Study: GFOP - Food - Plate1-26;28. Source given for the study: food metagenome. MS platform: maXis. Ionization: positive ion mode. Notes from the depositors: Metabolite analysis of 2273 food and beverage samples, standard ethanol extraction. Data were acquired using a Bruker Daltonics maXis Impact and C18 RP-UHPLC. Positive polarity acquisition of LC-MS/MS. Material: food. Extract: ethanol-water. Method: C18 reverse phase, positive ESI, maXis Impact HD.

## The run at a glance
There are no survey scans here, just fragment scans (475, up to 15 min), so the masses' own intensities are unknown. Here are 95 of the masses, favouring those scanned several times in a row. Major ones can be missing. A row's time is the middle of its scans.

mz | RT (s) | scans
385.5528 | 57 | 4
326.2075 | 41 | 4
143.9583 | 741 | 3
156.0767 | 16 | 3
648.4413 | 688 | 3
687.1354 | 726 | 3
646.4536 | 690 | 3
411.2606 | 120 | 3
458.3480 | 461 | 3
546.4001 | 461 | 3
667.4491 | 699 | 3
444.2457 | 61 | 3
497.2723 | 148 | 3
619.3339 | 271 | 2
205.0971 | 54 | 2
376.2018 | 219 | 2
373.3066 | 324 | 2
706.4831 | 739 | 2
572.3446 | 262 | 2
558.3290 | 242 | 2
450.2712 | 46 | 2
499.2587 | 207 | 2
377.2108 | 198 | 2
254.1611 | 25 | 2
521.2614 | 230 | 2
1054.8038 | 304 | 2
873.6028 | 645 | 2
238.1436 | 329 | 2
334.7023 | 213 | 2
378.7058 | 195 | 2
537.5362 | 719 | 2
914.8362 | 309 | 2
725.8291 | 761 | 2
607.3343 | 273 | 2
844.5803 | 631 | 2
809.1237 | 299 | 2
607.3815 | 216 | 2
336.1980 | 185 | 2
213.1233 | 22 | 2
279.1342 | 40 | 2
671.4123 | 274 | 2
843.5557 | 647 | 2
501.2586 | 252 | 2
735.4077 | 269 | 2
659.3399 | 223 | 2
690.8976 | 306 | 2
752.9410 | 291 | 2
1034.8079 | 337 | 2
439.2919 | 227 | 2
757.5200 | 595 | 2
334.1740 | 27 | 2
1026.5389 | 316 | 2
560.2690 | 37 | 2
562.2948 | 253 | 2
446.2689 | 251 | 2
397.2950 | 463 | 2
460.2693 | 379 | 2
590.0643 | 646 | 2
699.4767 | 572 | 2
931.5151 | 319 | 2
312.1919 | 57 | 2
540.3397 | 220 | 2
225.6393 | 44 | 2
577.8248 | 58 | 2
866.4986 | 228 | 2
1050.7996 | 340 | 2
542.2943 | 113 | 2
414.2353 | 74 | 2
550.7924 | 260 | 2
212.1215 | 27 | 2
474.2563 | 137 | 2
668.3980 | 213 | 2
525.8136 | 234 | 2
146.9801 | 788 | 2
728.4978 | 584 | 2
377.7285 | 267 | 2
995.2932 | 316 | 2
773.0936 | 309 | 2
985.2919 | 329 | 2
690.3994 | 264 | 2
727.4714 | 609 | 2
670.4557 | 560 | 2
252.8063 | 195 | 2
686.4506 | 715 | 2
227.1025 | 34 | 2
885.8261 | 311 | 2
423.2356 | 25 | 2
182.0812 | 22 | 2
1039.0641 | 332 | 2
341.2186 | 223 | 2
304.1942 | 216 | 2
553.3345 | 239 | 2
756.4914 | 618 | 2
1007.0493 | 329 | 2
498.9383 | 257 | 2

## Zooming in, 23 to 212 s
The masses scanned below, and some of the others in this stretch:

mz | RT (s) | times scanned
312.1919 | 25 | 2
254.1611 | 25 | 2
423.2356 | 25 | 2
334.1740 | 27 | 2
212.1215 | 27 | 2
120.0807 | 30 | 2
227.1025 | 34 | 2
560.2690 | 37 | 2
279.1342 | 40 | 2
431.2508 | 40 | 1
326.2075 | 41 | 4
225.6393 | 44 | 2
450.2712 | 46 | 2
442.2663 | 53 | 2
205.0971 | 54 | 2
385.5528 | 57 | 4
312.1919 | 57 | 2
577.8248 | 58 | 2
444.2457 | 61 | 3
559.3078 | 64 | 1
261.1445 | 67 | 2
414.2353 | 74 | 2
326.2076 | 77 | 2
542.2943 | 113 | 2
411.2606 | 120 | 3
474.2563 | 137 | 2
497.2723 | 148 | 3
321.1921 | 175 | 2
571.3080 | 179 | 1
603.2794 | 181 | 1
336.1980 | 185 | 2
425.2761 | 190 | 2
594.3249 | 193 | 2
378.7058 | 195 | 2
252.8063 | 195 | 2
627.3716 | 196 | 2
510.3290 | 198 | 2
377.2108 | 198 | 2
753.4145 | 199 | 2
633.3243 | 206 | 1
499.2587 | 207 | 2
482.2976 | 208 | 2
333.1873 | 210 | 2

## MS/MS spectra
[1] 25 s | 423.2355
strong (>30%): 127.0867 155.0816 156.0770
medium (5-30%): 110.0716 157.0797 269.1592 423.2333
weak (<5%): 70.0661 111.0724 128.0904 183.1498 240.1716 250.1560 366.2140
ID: Ion C19H31N6O5+, likely [M+H]+ of C19H30N6O5; structure open.
Fragment ions: 423.2333 precursor; 366.2140 C17H28N5O4+ (C2H3NO lost); 183.1498 C10H19N2O+; 156.0770 C6H10N3O2+; 155.0816 C7H11N2O2+; 127.0867 C6H11N2O+; 110.0716 C5H8N3+
Possible structures for C19H30N6O5 [M+H]+ (probability): 19% CC(C)CC(NC(=O)C1CCCN1C(=O)CN)C(=O)NC(Cc1cnc[nH]1)C(=O)O (in silico); 3% CCC(C)C(NC(=O)C1CCCN1C(=O)CN)C(=O)NC(Cc1cnc[nH]1)C(=O)O (in silico); 78% something else

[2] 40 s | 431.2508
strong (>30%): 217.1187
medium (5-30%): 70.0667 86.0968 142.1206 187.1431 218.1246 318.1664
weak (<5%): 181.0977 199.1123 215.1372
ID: Ion C19H35N4O7+, likely [M+H]+ of C19H34N4O7; structure open. Class: Polypeptides.
Fragment ions: 318.1664 C13H24N3O6+; 217.1187 C9H17N2O4+; 199.1123 C14H15O+; 86.0968 C5H12N+
Possible structures for C19H34N4O7 [M+H]+ (probability): 20% CCC(C)C(N)C(=O)NC(C(=O)N1CCCC1C(=O)NC(C(=O)O)C(C)O)C(C)O (in silico); 80% something else

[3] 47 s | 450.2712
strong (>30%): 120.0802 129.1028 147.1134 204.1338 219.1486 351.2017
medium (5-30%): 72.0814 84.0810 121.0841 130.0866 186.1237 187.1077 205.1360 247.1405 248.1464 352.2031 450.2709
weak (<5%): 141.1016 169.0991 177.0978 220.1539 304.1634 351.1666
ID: Ion C22H36N5O5+, likely [M+H]+ of C22H35N5O5; structure open. Class: Polypeptides.
Fragment ions: 450.2709 precursor; 351.2017 C17H27N4O4+ (C5H9NO lost); 351.1666 C16H23N4O5+ (C6H13N lost); 247.1405 C9H19N4O4+; 219.1486 C13H19N2O+; 204.1338 C8H18N3O3+; 187.1077 C8H15N2O3+; 186.1237 C8H16N3O2+; 177.0978 C5H13N4O3+; 147.1134 C6H15N2O2+; 130.0866 C6H12NO2+; 129.1028 C6H13N2O+; 120.0802 C8H10N+; 84.0810 C5H10N+; 72.0814 C4H10N+
Possible structures for C22H35N5O5 [M+H]+ (probability): 22% CC(C)C(N)C(=O)NC(Cc1ccccc1)C(=O)NCC(=O)NC(CCCCN)C(=O)O (in silico); 78% something else

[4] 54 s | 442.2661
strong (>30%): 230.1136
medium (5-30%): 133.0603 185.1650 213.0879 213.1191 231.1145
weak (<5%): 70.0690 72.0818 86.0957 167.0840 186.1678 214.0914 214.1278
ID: Ion C20H36N5O6+, likely [M+H]+ of C20H35N5O6; structure open.
Fragment ions: 230.1136 C9H16N3O4+; 213.1191 C5H17N4O5+; 213.0879 C9H13N2O4+; 185.1650 C10H21N2O+; 133.0603 C4H9N2O3+; 86.0957 C5H12N+
Possible structures for C20H35N5O6 [M+H]+ (probability): 10% CCC(C)C(N)C(=O)NC(C(=O)N1CCCC1C(=O)NC(CC(N)=O)C(=O)O)C(C)C (in silico); 7% CC(C)CC(N)C(=O)NC(C(=O)N1CCCC1C(=O)NC(CC(N)=O)C(=O)O)C(C)C (in silico); 83% something else

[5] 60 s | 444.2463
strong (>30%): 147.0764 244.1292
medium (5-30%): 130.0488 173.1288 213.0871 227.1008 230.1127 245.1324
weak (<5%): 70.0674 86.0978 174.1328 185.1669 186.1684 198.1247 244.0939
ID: Ion C19H34N5O7+, likely [M+H]+ of C19H33N5O7; structure open.
Fragment ions: 244.1292 C10H18N3O4+; 230.1127 C9H16N3O4+; 213.0871 C9H13N2O4+; 173.1288 C8H17N2O2+; 147.0764 C5H11N2O3+
Possible structures for C19H33N5O7 [M+H]+ (probability): 13% CCC(C)C(NC(=O)C(N)CO)C(=O)N1CCCC1C(=O)NC(CCC(N)=O)C(=O)O (in silico); 6% CC(C)CC(NC(=O)C(N)CO)C(=O)N1CCCC1C(=O)NC(CCC(N)=O)C(=O)O (in silico); 81% something else

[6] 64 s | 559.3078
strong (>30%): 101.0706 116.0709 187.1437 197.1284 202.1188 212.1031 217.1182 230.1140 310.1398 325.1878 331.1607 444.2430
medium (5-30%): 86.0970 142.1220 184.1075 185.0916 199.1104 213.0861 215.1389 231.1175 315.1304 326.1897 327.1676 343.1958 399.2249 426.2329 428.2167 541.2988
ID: Ion C24H43N6O9+, likely [M+H]+ of C24H42N6O9; structure open.
Fragment ions: 541.2988 C24H41N6O8+ (H2O lost); 399.2249 C18H31N4O6+; 343.1958 C14H31O9+; 331.1607 C13H23N4O6+; 325.1878 C15H25N4O4+; 315.1304 C12H19N4O6+; 310.1398 C14H20N3O5+; 230.1140 C9H16N3O4+; 217.1182 C9H17N2O4+; 215.1389 C10H19N2O3+; 212.1031 C9H14N3O3+; 202.1188 C8H16N3O3+; 199.1104 C12H13N3+•; 197.1284 C10H17N2O2+; 187.1437 C9H19N2O2+; 185.0916 C8H13N2O3+; 184.1075 C8H14N3O2+; 142.1220 C8H16NO+; 116.0709 C5H10NO2+; 101.0706 C4H9N2O+; 86.0970 C5H12N+
Possible structures for C24H42N6O9 [M+H]+ (probability): 11% CCC(C)C(N)C(=O)NC(C(=O)NC(CCC(N)=O)C(=O)NC(C(=O)N1CCCC1C(=O)O)C(C)O)C(C)O (in silico); 3% CC(C)CC(N)C(=O)NC(C(=O)NC(CCC(N)=O)C(=O)NC(C(=O)N1CCCC1C(=O)O)C(C)O)C(C)O (in silico); 86% something else

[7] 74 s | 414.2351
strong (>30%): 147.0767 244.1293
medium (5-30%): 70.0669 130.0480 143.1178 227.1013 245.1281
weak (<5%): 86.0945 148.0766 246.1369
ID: Ion C18H32N5O6+, likely [M+H]+ of C18H31N5O6; structure open.
Fragment ions: 244.1293 C10H18N3O4+; 227.1013 C8H13N5O3+•; 147.0767 C5H11N2O3+; 143.1178 C7H15N2O+
Possible structures for C18H31N5O6 [M+H]+ (probability): 6% CC(C)CC(NC(=O)CN)C(=O)N1CCCC1C(=O)NC(CCC(N)=O)C(=O)O (in silico); 5% CCC(C)C(NC(=O)CN)C(=O)N1CCCC1C(=O)NC(CCC(N)=O)C(=O)O (in silico); 89% something else

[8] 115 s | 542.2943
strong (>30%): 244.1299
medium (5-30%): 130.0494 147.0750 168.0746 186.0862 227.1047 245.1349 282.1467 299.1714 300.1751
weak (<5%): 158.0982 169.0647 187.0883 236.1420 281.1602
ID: Ion C23H40N7O8+, likely [M+H]+ of C23H39N7O8; structure open.
Fragment ions: 299.1714 C13H23N4O4+; 282.1467 C14H16N7+; 227.1047 C11H11N6+; 169.0647 C12H9O+; 130.0494 C5H8NO3+
Possible structures for C23H39N7O8 [M+H]+ (probability): 10% CC(C)CC(NC(=O)CNC(=O)C(N)CCC(N)=O)C(=O)N1CCCC1C(=O)NC(CCC(N)=O)C(=O)O (in silico); 3% CCC(C)C(NC(=O)CNC(=O)C(N)CCC(N)=O)C(=O)N1CCCC1C(=O)NC(CCC(N)=O)C(=O)O (in silico); 87% something else

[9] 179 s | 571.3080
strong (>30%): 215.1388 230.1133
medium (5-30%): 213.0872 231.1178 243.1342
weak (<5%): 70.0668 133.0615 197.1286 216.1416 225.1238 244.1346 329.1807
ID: Ion C25H43N6O9+, likely [M+H]+ of C25H42N6O9; structure open. Class: Polypeptides.
Fragment ions: 329.1807 C13H29O9+; 243.1342 C11H19N2O4+; 230.1133 C9H16N3O4+; 215.1388 C10H19N2O3+; 213.0872 C9H13N2O4+; 133.0615 C4H9N2O3+
Possible structures for C25H42N6O9 [M+H]+ (probability): 49% CCC(C)C(NC(=O)C(N)CCC(=O)O)C(=O)NC(C(=O)N1CCCC1C(=O)NC(CC(N)=O)C(=O)O)C(C)C; 51% something else

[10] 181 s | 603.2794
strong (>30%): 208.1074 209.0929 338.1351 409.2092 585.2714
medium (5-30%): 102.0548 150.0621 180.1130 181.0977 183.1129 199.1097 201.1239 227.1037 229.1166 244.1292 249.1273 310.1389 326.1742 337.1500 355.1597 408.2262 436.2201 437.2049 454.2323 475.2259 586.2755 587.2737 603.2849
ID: C26H36FN10O6+ fits the precursor's mass; [M+H]+ of C26H35FN10O6. Structure not assigned.
Fragment ions: 603.2849 precursor; 585.2714 C26H34FN10O5+ (H2O lost); 249.1273 C18H17O+; 244.1292 C10H18N3O4+; 201.1239 C9H17N2O3+; 183.1129 C9H15N2O2+; 180.1130 C9H14N3O+; 102.0548 C4H8NO2+

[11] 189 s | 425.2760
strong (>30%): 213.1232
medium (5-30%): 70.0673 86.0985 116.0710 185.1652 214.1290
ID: Ion C21H37N4O5+, likely [M+H]+ of C21H36N4O5; structure open.
Fragment ions: 213.1232 C10H17N2O3+; 185.1652 C10H21N2O+; 116.0710 C5H10NO2+
Possible structures for C21H36N4O5 [M+H]+ (probability): 23% CC(C)CC(N)C(=O)NC(C(=O)N1CCCC1C(=O)N1CCCC1C(=O)O)C(C)C; 4% CCC(C)C(N)C(=O)NC(C(=O)N1CCCC1C(=O)N1CCCC1C(=O)O)C(C)C (in silico); 73% something else

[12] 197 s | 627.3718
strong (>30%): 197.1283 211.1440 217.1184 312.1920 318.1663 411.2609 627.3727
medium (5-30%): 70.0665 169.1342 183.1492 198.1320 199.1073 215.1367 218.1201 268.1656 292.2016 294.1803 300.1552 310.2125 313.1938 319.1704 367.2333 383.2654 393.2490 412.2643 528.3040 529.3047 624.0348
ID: Tentatively CCC(C)C(NC(=O)C1CCCN1C(=O)C(N)C(C)C)C(=O)NC(C(=O)N1CCCC1C(=O)NC(C(=O)O)C(C)O)C(C)O or a related isomer (C29H50N6O9, [M+H]+).
Fragment ions: 627.3727 precursor; 528.3040 C24H42N5O8+ (C5H9NO lost); 411.2609 C20H35N4O5+; 318.1663 C13H24N3O6+; 312.1920 C15H26N3O4+; 310.2125 C16H28N3O3+; 300.1552 C13H22N3O5+; 292.2016 C16H26N3O2+; 268.1656 C13H22N3O3+; 217.1184 C9H17N2O4+; 211.1440 C11H19N2O2+; 199.1073 C9H15N2O3+; 197.1283 C10H17N2O2+; 183.1492 C10H19N2O+; 169.1342 C9H17N2O+
Possible structures for C29H50N6O9 [M+H]+ (probability): 38% CCC(C)C(NC(=O)C1CCCN1C(=O)C(N)C(C)C)C(=O)NC(C(=O)N1CCCC1C(=O)NC(C(=O)O)C(C)O)C(C)O; 4% CC(C)CC(NC(=O)C1CCCN1C(=O)C(N)C(C)C)C(=O)NC(C(=O)N1CCCC1C(=O)NC(C(=O)O)C(C)O)C(C)O (in silico); 58% something else

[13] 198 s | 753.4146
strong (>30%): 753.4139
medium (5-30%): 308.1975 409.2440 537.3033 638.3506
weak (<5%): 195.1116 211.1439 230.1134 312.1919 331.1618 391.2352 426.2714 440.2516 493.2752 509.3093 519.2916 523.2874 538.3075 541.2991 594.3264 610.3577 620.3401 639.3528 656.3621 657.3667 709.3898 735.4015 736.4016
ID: Ion C34H57N8O11+, likely [M+H]+ of C34H56N8O11; structure open. Class: Polypeptides.
Fragment ions: 753.4139 precursor; 735.4015 C34H55N8O10+ (H2O lost); 709.3898 C32H53N8O10+ (C2H4O lost); 656.3621 C29H50N7O10+ (C5H7NO lost); 638.3506 C29H48N7O9+; 620.3401 C29H46N7O8+; 312.1919 C15H26N3O4+; 308.1975 C16H26N3O3+; 230.1134 C9H16N3O4+; 211.1439 C11H19N2O2+; 195.1116 C8H13N5O+•
Possible structures for C34H56N8O11 [M+H]+ (probability): 12% CC(C)CC(NC(=O)C1CCCN1C(=O)C1CCCN1)C(=O)NC(C(=O)NC(CCC(N)=O)C(=O)NC(C(=O)N1CCCC1C(=O)O)C(C)O)C(C)O (in silico); 3% CCC(C)C(NC(=O)C1CCCN1C(=O)C1CCCN1)C(=O)NC(C(=O)NC(CCC(N)=O)C(=O)NC(C(=O)N1CCCC1C(=O)O)C(C)O)C(C)O (in silico); 85% something else

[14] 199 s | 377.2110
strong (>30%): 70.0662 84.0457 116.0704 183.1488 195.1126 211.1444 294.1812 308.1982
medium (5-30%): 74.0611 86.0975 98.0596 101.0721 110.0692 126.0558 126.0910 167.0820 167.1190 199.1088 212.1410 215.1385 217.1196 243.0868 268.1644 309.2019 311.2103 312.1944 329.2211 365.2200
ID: Fragments with one fitting formula: 167.0820 C8H11N2O2+, 126.0910 C7H12NO+, 116.0704 C5H10NO2+. Formula: undetermined. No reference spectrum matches.

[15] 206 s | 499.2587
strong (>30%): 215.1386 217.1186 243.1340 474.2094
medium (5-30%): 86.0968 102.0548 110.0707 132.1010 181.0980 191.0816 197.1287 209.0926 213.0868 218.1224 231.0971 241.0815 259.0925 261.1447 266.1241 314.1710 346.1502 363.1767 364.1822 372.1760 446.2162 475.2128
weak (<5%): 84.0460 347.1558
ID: Fragments with one fitting formula: 102.0548 C4H8NO2+, 86.0968 C5H12N+. Commonly read as 86.0968 (leucine or isoleucine immonium), though other structures fit. Formula: undetermined. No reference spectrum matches.

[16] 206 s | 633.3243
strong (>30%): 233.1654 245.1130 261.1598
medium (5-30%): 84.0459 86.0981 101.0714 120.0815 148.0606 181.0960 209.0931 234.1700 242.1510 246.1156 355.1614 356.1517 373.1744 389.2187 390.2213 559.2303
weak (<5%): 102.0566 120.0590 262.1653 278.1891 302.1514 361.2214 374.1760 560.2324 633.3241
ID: Ion C30H45N6O9+, likely [M+H]+ of C30H44N6O9; structure open.
Fragment ions: 633.3241 precursor; 355.1614 C15H23N4O6+; 261.1598 C15H21N2O2+; 245.1130 C10H17N2O5+; 233.1654 C14H21N2O+; 209.0931 C10H13N2O3+; 148.0606 C5H10NO4+; 120.0815 C8H10N+; 101.0714 C4H9N2O+
Possible structures for C30H44N6O9 [M+H]+ (probability): 10% CC(C)CC(NC(=O)C(N)Cc1ccccc1)C(=O)NC(CCC(N)=O)C(=O)N1CCCC1C(=O)NC(CCC(=O)O)C(=O)O (in silico); 3% CCC(C)C(NC(=O)C(N)Cc1ccccc1)C(=O)NC(CCC(N)=O)C(=O)N1CCCC1C(=O)NC(CCC(=O)O)C(=O)O (in silico); 87% something else

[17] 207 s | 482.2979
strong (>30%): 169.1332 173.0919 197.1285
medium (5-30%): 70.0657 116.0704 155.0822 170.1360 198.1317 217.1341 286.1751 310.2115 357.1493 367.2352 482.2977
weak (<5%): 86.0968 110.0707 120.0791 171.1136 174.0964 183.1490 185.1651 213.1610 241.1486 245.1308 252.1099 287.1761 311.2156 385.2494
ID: Ion C23H40N5O6+, likely [M+H]+ of C23H39N5O6; structure open.
Fragment ions: 482.2977 precursor; 310.2115 C16H28N3O3+; 286.1751 C13H24N3O4+; 217.1341 C13H17N2O+; 197.1285 C10H17N2O2+; 185.1651 C10H21N2O+; 173.0919 C7H13N2O3+; 169.1332 C9H17N2O+; 155.0822 C7H11N2O2+; 116.0704 C5H10NO2+; 70.0657 C4H8N+
Possible structures for C23H39N5O6 [M+H]+ (probability): 15% CC(C)CC(NC(=O)C(NC(=O)C1CCCN1)C(C)C)C(=O)NCC(=O)N1CCCC1C(=O)O (in silico); 85% something else

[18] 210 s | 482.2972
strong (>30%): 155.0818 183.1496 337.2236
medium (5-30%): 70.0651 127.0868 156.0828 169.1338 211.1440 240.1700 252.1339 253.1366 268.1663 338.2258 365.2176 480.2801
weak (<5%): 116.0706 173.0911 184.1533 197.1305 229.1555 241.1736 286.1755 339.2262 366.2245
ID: Ion C23H40N5O6+, likely [M+H]+ of C23H39N5O6; structure open. A better scan would help confirm this.
Fragment ions: 365.2176 C18H29N4O4+; 337.2236 C17H29N4O3+; 268.1663 C13H22N3O3+; 252.1339 C12H18N3O3+; 240.1700 C12H22N3O2+; 211.1440 C11H19N2O2+; 183.1496 C10H19N2O+; 169.1338 C9H17N2O+; 155.0818 C7H11N2O2+; 127.0868 C6H11N2O+; 70.0651 C4H8N+
Possible structures for C23H39N5O6 [M+H]+ (probability): 14% CC(C)CC(NC(=O)C(NC(=O)C1CCCN1)C(C)C)C(=O)NCC(=O)N1CCCC1C(=O)O (in silico); 86% something else

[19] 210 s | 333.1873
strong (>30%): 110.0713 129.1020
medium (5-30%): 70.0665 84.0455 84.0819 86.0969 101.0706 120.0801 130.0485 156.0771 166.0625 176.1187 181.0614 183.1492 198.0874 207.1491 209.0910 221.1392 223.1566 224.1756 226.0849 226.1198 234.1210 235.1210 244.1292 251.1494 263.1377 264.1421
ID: Fragments with one fitting formula: 156.0771 C6H10N3O2+, 129.1020 C6H13N2O+, 110.0713 C5H8N3+, 101.0706 C4H9N2O+, 86.0969 C5H12N+. Commonly read as 110.0713 (histidine immonium), 86.0969 (leucine or isoleucine immonium), though other structures fit. Formula: undetermined. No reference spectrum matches.

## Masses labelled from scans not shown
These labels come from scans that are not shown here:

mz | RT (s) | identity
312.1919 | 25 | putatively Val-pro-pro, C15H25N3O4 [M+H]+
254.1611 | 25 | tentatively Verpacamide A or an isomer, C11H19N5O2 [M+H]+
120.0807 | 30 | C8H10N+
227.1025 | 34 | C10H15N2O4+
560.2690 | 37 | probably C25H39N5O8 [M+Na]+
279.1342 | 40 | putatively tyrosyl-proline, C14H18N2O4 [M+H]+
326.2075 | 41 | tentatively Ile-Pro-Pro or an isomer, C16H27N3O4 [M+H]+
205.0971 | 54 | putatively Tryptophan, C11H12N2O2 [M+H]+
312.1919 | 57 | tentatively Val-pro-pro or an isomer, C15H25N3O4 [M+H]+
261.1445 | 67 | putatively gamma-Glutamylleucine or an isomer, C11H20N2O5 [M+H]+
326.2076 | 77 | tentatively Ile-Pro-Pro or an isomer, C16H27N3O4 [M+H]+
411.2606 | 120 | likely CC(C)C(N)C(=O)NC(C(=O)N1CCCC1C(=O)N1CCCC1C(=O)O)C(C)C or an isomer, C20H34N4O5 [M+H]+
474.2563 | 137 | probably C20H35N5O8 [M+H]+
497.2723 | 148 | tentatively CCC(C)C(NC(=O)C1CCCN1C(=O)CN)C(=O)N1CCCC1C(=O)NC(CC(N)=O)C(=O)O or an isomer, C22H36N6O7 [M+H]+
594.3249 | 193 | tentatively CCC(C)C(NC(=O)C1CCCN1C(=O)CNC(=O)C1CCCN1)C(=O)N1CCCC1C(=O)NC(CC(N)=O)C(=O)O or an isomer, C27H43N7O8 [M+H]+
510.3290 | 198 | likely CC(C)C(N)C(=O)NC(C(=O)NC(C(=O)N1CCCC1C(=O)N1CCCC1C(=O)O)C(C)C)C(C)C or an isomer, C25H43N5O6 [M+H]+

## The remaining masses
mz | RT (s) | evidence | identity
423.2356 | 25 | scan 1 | probably C19H30N6O5 [M+H]+
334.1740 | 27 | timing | probably [M+Na]+ of the molecule that gives 312.1919 (putatively Val-pro-pro)
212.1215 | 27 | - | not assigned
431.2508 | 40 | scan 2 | probably C19H34N4O7 [M+H]+
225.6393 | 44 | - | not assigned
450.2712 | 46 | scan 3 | probably C22H35N5O5 [M+H]+
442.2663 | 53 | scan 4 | probably C20H35N5O6 [M+H]+
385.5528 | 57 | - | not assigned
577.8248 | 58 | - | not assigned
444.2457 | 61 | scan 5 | probably C19H33N5O7 [M+H]+
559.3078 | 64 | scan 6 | probably C24H42N6O9 [M+H]+
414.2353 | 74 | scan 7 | probably C18H31N5O6 [M+H]+
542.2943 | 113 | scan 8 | probably C23H39N7O8 [M+H]+
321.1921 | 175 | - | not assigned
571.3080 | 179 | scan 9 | probably C25H42N6O9 [M+H]+
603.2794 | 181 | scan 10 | probably C26H35FN10O6 [M+H]+
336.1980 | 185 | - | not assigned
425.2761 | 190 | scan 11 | probably C21H36N4O5 [M+H]+
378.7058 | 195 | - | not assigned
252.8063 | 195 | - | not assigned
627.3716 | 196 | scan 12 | tentatively CCC(C)C(NC(=O)C1CCCN1C(=O)C(N)C(C)C)C(=O)NC(C(=O)N1CCCC1C(=O)NC(C(=O)O)C(C)O)C(C)O or an isomer, C29H50N6O9 [M+H]+
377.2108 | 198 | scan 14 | not assigned
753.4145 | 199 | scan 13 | probably C34H56N8O11 [M+H]+
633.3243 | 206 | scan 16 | probably C30H44N6O9 [M+H]+
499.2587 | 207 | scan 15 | not assigned
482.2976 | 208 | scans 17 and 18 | probably C23H39N5O6 [M+H]+
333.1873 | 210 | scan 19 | not assigned

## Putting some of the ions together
- At 25 s, 2 masses probably come from one molecule, putatively Val-pro-pro (C15H25N3O4): 312.1919 [M+H]+ and 334.1740 [M+Na]+.